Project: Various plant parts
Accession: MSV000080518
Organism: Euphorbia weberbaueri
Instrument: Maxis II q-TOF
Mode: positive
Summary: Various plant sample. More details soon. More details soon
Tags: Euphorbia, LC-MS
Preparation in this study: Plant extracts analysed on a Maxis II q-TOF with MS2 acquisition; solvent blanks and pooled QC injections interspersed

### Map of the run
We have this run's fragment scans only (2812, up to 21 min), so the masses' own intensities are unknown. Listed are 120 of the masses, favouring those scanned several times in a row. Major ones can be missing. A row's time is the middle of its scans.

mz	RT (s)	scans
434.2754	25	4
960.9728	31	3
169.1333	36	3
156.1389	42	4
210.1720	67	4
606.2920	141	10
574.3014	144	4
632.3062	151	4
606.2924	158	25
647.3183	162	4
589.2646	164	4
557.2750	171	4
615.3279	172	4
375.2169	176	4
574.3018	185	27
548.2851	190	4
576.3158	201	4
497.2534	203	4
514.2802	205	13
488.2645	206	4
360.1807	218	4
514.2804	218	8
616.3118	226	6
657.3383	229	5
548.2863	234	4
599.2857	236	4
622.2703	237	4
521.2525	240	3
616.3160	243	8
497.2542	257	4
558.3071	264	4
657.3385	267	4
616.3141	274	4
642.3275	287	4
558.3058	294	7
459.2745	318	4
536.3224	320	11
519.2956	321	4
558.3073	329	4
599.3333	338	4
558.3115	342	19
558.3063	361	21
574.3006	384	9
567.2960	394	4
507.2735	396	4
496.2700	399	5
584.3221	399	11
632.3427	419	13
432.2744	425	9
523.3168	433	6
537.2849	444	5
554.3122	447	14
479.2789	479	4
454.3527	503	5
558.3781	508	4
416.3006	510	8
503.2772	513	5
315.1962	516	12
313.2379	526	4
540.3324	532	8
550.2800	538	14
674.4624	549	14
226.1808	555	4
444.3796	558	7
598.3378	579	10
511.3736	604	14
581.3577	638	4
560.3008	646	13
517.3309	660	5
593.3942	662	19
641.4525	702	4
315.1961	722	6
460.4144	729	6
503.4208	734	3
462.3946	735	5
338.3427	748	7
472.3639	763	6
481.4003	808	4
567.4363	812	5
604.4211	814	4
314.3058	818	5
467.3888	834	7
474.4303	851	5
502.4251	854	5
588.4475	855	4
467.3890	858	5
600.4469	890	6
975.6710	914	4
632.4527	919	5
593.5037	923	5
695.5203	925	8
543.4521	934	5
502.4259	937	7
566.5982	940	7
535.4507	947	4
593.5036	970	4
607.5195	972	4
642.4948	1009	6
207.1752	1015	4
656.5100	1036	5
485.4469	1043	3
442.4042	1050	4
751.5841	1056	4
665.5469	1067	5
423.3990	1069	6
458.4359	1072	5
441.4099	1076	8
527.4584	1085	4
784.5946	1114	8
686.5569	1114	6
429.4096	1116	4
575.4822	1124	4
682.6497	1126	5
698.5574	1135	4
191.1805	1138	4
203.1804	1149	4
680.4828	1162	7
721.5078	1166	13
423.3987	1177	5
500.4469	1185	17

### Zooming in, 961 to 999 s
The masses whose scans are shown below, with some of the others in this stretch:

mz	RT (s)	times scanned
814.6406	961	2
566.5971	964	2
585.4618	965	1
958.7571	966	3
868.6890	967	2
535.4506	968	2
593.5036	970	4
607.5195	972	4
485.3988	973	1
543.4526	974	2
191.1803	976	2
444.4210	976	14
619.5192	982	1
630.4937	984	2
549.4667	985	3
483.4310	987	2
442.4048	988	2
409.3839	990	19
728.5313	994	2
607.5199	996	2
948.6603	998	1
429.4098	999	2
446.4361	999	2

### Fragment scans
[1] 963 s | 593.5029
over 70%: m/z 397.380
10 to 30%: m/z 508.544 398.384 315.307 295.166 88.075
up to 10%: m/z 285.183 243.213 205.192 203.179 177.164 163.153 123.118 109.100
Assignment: Fragments with one fitting formula: 163.153 C6H19N4O+, 88.075 C4H10NO+. No confident formula. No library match.

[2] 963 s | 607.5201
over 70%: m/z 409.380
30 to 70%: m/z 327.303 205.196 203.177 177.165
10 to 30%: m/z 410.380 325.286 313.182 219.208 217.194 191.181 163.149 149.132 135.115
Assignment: Fragments with one fitting formula: 163.149 C12H19+. Ranked ion formulas (unconfirmed): C40H67N2O2+ 0.12. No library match.

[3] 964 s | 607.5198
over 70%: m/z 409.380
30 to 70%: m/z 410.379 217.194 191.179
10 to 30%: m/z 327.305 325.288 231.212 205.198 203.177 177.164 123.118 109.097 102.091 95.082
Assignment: Fragments with one fitting formula: 123.118 C9H15+. No confident formula. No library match.

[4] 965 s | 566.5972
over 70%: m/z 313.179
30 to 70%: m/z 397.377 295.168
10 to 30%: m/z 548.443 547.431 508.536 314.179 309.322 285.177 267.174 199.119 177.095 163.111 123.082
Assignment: No confident formula. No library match.

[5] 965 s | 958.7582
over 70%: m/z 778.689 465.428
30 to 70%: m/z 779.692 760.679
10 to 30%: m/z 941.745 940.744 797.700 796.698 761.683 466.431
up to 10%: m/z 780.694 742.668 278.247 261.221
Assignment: Ion formula probably C54H104NO12+.
Annotated peaks:
m/z 261.221 C18H29O+
m/z 278.247 C18H32NO+
m/z 465.428 C30H57O3+
m/z 760.679 C48H90NO5+
m/z 778.689 C48H92NO6+
m/z 779.692 C52H91O4+
m/z 796.698 C48H94NO7+
m/z 797.700 C52H93O5+
m/z 940.744 C54H102NO11+

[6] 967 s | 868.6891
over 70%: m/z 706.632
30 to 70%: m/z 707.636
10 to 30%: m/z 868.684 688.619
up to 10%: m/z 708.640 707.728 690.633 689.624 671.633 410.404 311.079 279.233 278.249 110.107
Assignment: Precursor loses C6H10O5 to 706.632, C6H12O6 to 688.619. No confident formula. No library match.

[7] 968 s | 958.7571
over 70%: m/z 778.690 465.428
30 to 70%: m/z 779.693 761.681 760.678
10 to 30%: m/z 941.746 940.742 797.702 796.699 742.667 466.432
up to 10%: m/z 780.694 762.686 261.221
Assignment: Precursor loses H2O to 940.742, C6H10O5 to 796.699, C6H12O6 to 778.690. No confident formula. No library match.

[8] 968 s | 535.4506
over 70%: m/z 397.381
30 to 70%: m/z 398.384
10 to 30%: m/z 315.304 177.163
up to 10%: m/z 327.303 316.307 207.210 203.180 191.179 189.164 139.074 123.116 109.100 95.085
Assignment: Ranked ion formulas (unconfirmed): C32H59N2O4+ 0.08. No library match.

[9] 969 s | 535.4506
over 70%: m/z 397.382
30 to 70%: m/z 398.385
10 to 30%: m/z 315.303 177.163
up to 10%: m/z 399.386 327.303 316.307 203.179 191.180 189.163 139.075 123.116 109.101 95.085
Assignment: Ranked ion formulas (unconfirmed): C32H59N2O4+ 0.09. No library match.

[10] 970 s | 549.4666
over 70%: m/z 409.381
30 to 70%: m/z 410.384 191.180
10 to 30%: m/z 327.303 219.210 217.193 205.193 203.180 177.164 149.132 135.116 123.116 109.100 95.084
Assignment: Likely formula C38H60O2 ([M+H]+, ion C38H61O2+). (p = 0.92). Class: Prenol lipids.
Annotated peaks:
m/z 95.084 C7H11+
m/z 109.100 C8H13+
m/z 123.116 C9H15+
m/z 135.116 C10H15+
m/z 149.132 C11H17+
m/z 177.164 C13H21+
m/z 191.180 C14H23+
m/z 203.180 C15H23+
m/z 205.193 C15H25+
m/z 217.193 C16H25+
m/z 219.210 C16H27+
m/z 327.303 C24H39+
m/z 409.381 C30H49+

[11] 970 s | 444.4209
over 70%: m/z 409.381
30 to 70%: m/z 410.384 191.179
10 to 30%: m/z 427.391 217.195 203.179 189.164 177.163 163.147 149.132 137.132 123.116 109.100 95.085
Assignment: Likely formula C30H50O ([M+NH4]+, ion C30H54NO+). (p = 0.88).
Annotated peaks:
m/z 95.085 C7H11+
m/z 109.100 C8H13+
m/z 123.116 C9H15+
m/z 137.132 C10H17+
m/z 149.132 C11H17+
m/z 163.147 C12H19+
m/z 177.163 C13H21+
m/z 189.164 C14H21+
m/z 191.179 C14H23+
m/z 203.179 C15H23+
m/z 217.195 C16H25+
m/z 409.381 C30H49+
m/z 427.391 C30H51O+

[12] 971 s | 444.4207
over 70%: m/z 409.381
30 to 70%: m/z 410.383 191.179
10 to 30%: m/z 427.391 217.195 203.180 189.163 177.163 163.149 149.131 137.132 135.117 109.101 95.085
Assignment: Likely formula C30H50O ([M+NH4]+, ion C30H54NO+). (p = 0.88).
Annotated peaks:
m/z 95.085 C7H11+
m/z 109.101 C8H13+
m/z 135.117 C10H15+
m/z 137.132 C10H17+
m/z 149.131 C11H17+
m/z 163.149 C12H19+
m/z 177.163 C13H21+
m/z 189.163 C14H21+
m/z 191.179 C14H23+
m/z 203.180 C15H23+
m/z 217.195 C16H25+
m/z 409.381 C30H49+
m/z 427.391 C30H51O+

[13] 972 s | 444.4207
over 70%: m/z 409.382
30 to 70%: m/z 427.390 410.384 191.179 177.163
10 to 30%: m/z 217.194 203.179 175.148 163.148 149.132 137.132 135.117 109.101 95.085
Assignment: Likely formula C30H50O ([M+NH4]+, ion C30H54NO+). (p = 0.88).
Annotated peaks:
m/z 95.085 C7H11+
m/z 109.101 C8H13+
m/z 135.117 C10H15+
m/z 137.132 C10H17+
m/z 149.132 C11H17+
m/z 163.148 C12H19+
m/z 175.148 C13H19+
m/z 177.163 C13H21+
m/z 191.179 C14H23+
m/z 203.179 C15H23+
m/z 217.194 C16H25+
m/z 409.382 C30H49+
m/z 427.390 C30H51O+

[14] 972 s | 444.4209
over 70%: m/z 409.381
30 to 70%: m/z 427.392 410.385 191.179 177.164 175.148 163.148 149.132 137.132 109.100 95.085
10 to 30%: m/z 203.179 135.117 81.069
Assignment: Likely formula C30H50O ([M+NH4]+, ion C30H54NO+). (p = 0.88).
Annotated peaks:
m/z 81.069 C6H9+
m/z 95.085 C7H11+
m/z 109.100 C8H13+
m/z 135.117 C10H15+
m/z 137.132 C10H17+
m/z 149.132 C11H17+
m/z 163.148 C12H19+
m/z 175.148 C13H19+
m/z 177.164 C13H21+
m/z 191.179 C14H23+
m/z 203.179 C15H23+
m/z 409.381 C30H49+
m/z 427.392 C30H51O+

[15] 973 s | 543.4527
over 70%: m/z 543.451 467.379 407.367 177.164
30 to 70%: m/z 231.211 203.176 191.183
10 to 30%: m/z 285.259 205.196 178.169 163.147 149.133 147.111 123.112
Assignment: Ion formula probably C34H59N2O3+. Another ion of the same compound would help confirm this. (p = 0.73).
Annotated peaks:
m/z 147.111 C6H15N2O2+
m/z 149.133 C11H17+
m/z 163.147 C12H19+
m/z 177.164 C13H21+
m/z 203.176 C10H23N2O2+
m/z 205.196 C15H25+
m/z 231.211 C17H27+
m/z 285.259 C21H33+
m/z 543.451 C34H59N2O3+ (precursor)

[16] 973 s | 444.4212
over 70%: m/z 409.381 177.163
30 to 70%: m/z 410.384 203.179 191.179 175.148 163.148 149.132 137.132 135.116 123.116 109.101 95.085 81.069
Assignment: Likely formula C30H50O ([M+NH4]+, ion C30H54NO+). (p = 0.87). Class: Prenol lipids.
Annotated peaks:
m/z 81.069 C6H9+
m/z 95.085 C7H11+
m/z 109.101 C8H13+
m/z 123.116 C9H15+
m/z 135.116 C10H15+
m/z 137.132 C10H17+
m/z 149.132 C11H17+
m/z 163.148 C12H19+
m/z 175.148 C13H19+
m/z 177.163 C13H21+
m/z 191.179 C14H23+
m/z 203.179 C15H23+
m/z 409.381 C30H49+

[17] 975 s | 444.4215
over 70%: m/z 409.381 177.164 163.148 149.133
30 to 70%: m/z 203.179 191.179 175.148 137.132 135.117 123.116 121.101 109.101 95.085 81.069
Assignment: Likely formula C30H50O ([M+NH4]+, ion C30H54NO+). (p = 0.87).
Annotated peaks:
m/z 81.069 C6H9+
m/z 95.085 C7H11+
m/z 109.101 C8H13+
m/z 121.101 C9H13+
m/z 123.116 C9H15+
m/z 135.117 C10H15+
m/z 137.132 C10H17+
m/z 149.133 C11H17+
m/z 163.148 C12H19+
m/z 175.148 C13H19+
m/z 177.164 C13H21+
m/z 191.179 C14H23+
m/z 203.179 C15H23+
m/z 409.381 C30H49+

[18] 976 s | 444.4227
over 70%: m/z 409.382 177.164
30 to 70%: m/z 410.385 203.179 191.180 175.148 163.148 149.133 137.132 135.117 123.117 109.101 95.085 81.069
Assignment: Likely formula C30H50O ([M+NH4]+, ion C30H54NO+). (p = 0.87).
Annotated peaks:
m/z 81.069 C6H9+
m/z 95.085 C7H11+
m/z 109.101 C8H13+
m/z 123.117 C9H15+
m/z 135.117 C10H15+
m/z 137.132 C10H17+
m/z 149.133 C11H17+
m/z 163.148 C12H19+
m/z 175.148 C13H19+
m/z 177.164 C13H21+
m/z 191.180 C14H23+
m/z 203.179 C15H23+
m/z 409.382 C30H49+

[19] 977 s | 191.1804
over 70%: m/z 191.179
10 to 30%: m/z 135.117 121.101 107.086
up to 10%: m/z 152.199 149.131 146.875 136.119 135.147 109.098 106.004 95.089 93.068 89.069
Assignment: The ion is C14H23+. This scan alone may not settle the call. (p = 0.94).
Structure candidates for C14H24O [M+H-H2O]+, most likely first:
0.07 CC(C)=CC1(O)C2(C)CCC(C2)C1(C)C
0.03 2-methyl-4-(2,6,6-trimethylcyclohexen-1-yl)but-3-en-2-ol, CC1=C(C=CC(C)(C)O)C(C)(C)CCC1
0.90 none of these
Annotated peaks:
m/z 93.068 C7H9+
m/z 107.086 C8H11+
m/z 121.101 C9H13+
m/z 135.117 C10H15+
m/z 149.131 C11H17+
m/z 191.179 C14H23+ (precursor)

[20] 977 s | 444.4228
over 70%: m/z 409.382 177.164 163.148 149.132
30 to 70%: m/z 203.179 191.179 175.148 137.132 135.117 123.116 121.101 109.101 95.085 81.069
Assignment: Likely formula C30H50O ([M+NH4]+, ion C30H54NO+). (p = 0.87).
Annotated peaks:
m/z 81.069 C6H9+
m/z 95.085 C7H11+
m/z 109.101 C8H13+
m/z 121.101 C9H13+
m/z 123.116 C9H15+
m/z 135.117 C10H15+
m/z 137.132 C10H17+
m/z 149.132 C11H17+
m/z 163.148 C12H19+
m/z 175.148 C13H19+
m/z 177.164 C13H21+
m/z 191.179 C14H23+
m/z 203.179 C15H23+
m/z 409.382 C30H49+

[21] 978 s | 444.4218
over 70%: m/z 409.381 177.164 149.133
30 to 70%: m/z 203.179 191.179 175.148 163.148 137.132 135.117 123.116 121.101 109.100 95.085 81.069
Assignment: Likely formula C30H50O ([M+NH4]+, ion C30H54NO+). (p = 0.87).
Annotated peaks:
m/z 81.069 C6H9+
m/z 95.085 C7H11+
m/z 109.100 C8H13+
m/z 121.101 C9H13+
m/z 123.116 C9H15+
m/z 135.117 C10H15+
m/z 137.132 C10H17+
m/z 149.133 C11H17+
m/z 163.148 C12H19+
m/z 175.148 C13H19+
m/z 177.164 C13H21+
m/z 191.179 C14H23+
m/z 203.179 C15H23+
m/z 409.381 C30H49+

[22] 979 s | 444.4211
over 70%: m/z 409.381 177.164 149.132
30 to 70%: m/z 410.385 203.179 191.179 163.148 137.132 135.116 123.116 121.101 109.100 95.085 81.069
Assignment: Likely formula C30H50O ([M+NH4]+, ion C30H54NO+). (p = 0.87).
Annotated peaks:
m/z 81.069 C6H9+
m/z 95.085 C7H11+
m/z 109.100 C8H13+
m/z 121.101 C9H13+
m/z 123.116 C9H15+
m/z 135.116 C10H15+
m/z 137.132 C10H17+
m/z 149.132 C11H17+
m/z 163.148 C12H19+
m/z 177.164 C13H21+
m/z 191.179 C14H23+
m/z 203.179 C15H23+
m/z 409.381 C30H49+

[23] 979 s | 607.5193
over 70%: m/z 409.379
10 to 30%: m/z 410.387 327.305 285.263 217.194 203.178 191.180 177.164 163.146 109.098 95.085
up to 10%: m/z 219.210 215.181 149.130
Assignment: Ranked ion formulas (unconfirmed): C40H67N2O2+ 0.19. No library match.

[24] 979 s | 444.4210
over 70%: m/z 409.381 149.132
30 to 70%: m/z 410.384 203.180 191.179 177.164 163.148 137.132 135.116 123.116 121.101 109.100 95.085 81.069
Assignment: Likely formula C30H50O ([M+NH4]+, ion C30H54NO+). (p = 0.87). Class: Prenol lipids.
Annotated peaks:
m/z 81.069 C6H9+
m/z 95.085 C7H11+
m/z 109.100 C8H13+
m/z 121.101 C9H13+
m/z 123.116 C9H15+
m/z 135.116 C10H15+
m/z 137.132 C10H17+
m/z 149.132 C11H17+
m/z 163.148 C12H19+
m/z 177.164 C13H21+
m/z 191.179 C14H23+
m/z 203.180 C15H23+
m/z 409.381 C30H49+

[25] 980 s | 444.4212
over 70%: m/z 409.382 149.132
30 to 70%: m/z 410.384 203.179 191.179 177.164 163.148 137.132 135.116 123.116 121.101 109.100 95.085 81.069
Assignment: Likely formula C30H50O ([M+NH4]+, ion C30H54NO+). (p = 0.87).
Annotated peaks:
m/z 81.069 C6H9+
m/z 95.085 C7H11+
m/z 109.100 C8H13+
m/z 121.101 C9H13+
m/z 123.116 C9H15+
m/z 135.116 C10H15+
m/z 137.132 C10H17+
m/z 149.132 C11H17+
m/z 163.148 C12H19+
m/z 177.164 C13H21+
m/z 191.179 C14H23+
m/z 203.179 C15H23+
m/z 409.382 C30H49+

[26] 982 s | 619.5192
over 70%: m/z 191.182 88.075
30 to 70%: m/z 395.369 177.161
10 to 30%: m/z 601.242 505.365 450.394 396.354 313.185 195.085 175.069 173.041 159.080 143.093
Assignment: Fragments with one fitting formula: 88.075 C4H10NO+. No confident formula. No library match.

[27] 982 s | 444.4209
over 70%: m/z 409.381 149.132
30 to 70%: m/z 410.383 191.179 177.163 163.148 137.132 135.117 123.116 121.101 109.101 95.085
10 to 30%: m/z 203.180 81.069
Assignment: Likely formula C30H50O ([M+NH4]+, ion C30H54NO+). (p = 0.87). Class: Prenol lipids.
Annotated peaks:
m/z 81.069 C6H9+
m/z 95.085 C7H11+
m/z 109.101 C8H13+
m/z 121.101 C9H13+
m/z 123.116 C9H15+
m/z 135.117 C10H15+
m/z 137.132 C10H17+
m/z 149.132 C11H17+
m/z 163.148 C12H19+
m/z 177.163 C13H21+
m/z 191.179 C14H23+
m/z 203.180 C15H23+
m/z 409.381 C30H49+

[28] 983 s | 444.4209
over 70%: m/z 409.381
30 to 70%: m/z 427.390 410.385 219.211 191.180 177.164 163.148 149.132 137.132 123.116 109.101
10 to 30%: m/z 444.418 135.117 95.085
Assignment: Likely formula C30H50O ([M+NH4]+, ion C30H54NO+). (p = 0.87). Class: Prenol lipids.
Annotated peaks:
m/z 95.085 C7H11+
m/z 109.101 C8H13+
m/z 123.116 C9H15+
m/z 135.117 C10H15+
m/z 137.132 C10H17+
m/z 149.132 C11H17+
m/z 163.148 C12H19+
m/z 177.164 C13H21+
m/z 191.180 C14H23+
m/z 219.211 C16H27+
m/z 409.381 C30H49+
m/z 427.390 C30H51O+
m/z 444.418 C30H54NO+ (precursor)

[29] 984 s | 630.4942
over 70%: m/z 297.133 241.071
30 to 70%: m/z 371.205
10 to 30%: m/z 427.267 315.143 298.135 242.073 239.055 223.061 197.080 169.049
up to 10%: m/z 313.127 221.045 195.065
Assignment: Likely formula C35H64O8 ([M+NH4]+, ion C35H68NO8+). (p = 0.89).
Annotated peaks:
m/z 169.049 C8H9O4+
m/z 195.065 C10H11O4+
m/z 197.080 C10H13O4+
m/z 221.045 C11H9O5+
m/z 223.061 C11H11O5+
m/z 239.055 C11H11O6+
m/z 241.071 C11H13O6+
m/z 297.133 C15H21O6+
m/z 313.127 C15H21O7+
m/z 315.143 C15H23O7+

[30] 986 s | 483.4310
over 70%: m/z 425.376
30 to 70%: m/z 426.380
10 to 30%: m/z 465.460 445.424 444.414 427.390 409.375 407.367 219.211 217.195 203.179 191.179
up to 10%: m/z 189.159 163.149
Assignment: Fragments with one fitting formula: 163.149 C12H19+. Ranked ion formulas (unconfirmed): C32H55N2O+ 0.47. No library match.

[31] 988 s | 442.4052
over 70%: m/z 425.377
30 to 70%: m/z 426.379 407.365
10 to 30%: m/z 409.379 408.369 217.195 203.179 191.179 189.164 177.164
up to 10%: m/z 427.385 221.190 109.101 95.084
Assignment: Ion formula probably C30H52NO+. Another ion of the same compound would help confirm this. (p = 0.79).
Annotated peaks:
m/z 95.084 C7H11+
m/z 109.101 C8H13+
m/z 177.164 C13H21+
m/z 189.164 C14H21+
m/z 191.179 C14H23+
m/z 203.179 C15H23+
m/z 217.195 C16H25+
m/z 221.190 C15H25O+
m/z 407.365 C30H47+
m/z 425.377 C30H49O+

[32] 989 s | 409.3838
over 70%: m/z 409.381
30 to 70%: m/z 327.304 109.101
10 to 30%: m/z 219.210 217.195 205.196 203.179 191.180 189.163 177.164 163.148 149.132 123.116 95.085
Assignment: The ion is C30H49+. This scan alone may not settle the call. (p = 0.94).
Annotated peaks:
m/z 95.085 C7H11+
m/z 109.101 C8H13+
m/z 123.116 C9H15+
m/z 149.132 C11H17+
m/z 163.148 C12H19+
m/z 177.164 C13H21+
m/z 189.163 C14H21+
m/z 191.180 C14H23+
m/z 203.179 C15H23+
m/z 205.196 C15H25+
m/z 217.195 C16H25+
m/z 219.210 C16H27+
m/z 327.304 C24H39+
m/z 409.381 C30H49+ (precursor)

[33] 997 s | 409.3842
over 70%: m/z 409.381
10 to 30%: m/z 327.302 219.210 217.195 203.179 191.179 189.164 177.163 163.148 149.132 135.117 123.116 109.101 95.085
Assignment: The ion is C30H49+. This scan alone may not settle the call. (p = 0.97).
Annotated peaks:
m/z 95.085 C7H11+
m/z 109.101 C8H13+
m/z 123.116 C9H15+
m/z 135.117 C10H15+
m/z 149.132 C11H17+
m/z 163.148 C12H19+
m/z 177.163 C13H21+
m/z 189.164 C14H21+
m/z 191.179 C14H23+
m/z 203.179 C15H23+
m/z 217.195 C16H25+
m/z 219.210 C16H27+
m/z 327.302 C24H39+
m/z 409.381 C30H49+ (precursor)

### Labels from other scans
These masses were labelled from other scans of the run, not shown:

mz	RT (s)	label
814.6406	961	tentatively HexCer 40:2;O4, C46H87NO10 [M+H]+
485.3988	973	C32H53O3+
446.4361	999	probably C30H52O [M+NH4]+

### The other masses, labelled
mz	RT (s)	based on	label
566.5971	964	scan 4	unlabelled
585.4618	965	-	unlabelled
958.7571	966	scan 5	tentatively C54H104NO12+
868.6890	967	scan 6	unlabelled
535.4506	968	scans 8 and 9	unlabelled
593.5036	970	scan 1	unlabelled
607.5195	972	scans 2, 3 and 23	unlabelled
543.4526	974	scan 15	tentatively C34H59N2O3+
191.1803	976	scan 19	probably C14H23+
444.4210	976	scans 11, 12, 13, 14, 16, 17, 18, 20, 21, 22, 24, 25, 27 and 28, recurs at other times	probably C30H50O [M+NH4]+ (perhaps background, or a peak's tail)
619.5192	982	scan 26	unlabelled
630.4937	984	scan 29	probably C35H64O8 [M+NH4]+
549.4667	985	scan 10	probably C38H60O2 [M+H]+
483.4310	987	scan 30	unlabelled
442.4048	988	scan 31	tentatively C30H52NO+
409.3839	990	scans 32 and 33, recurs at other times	probably C30H49+ (perhaps background, or a peak's tail)
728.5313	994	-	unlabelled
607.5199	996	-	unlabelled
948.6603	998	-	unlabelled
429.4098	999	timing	probably [M+H]+ of the molecule that gives 446.4361 (C30H52O)

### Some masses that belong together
- At 999 s, 2 masses probably come from one molecule, C30H52O: 446.4361 [M+NH4]+ and 429.4098 [M+H]+.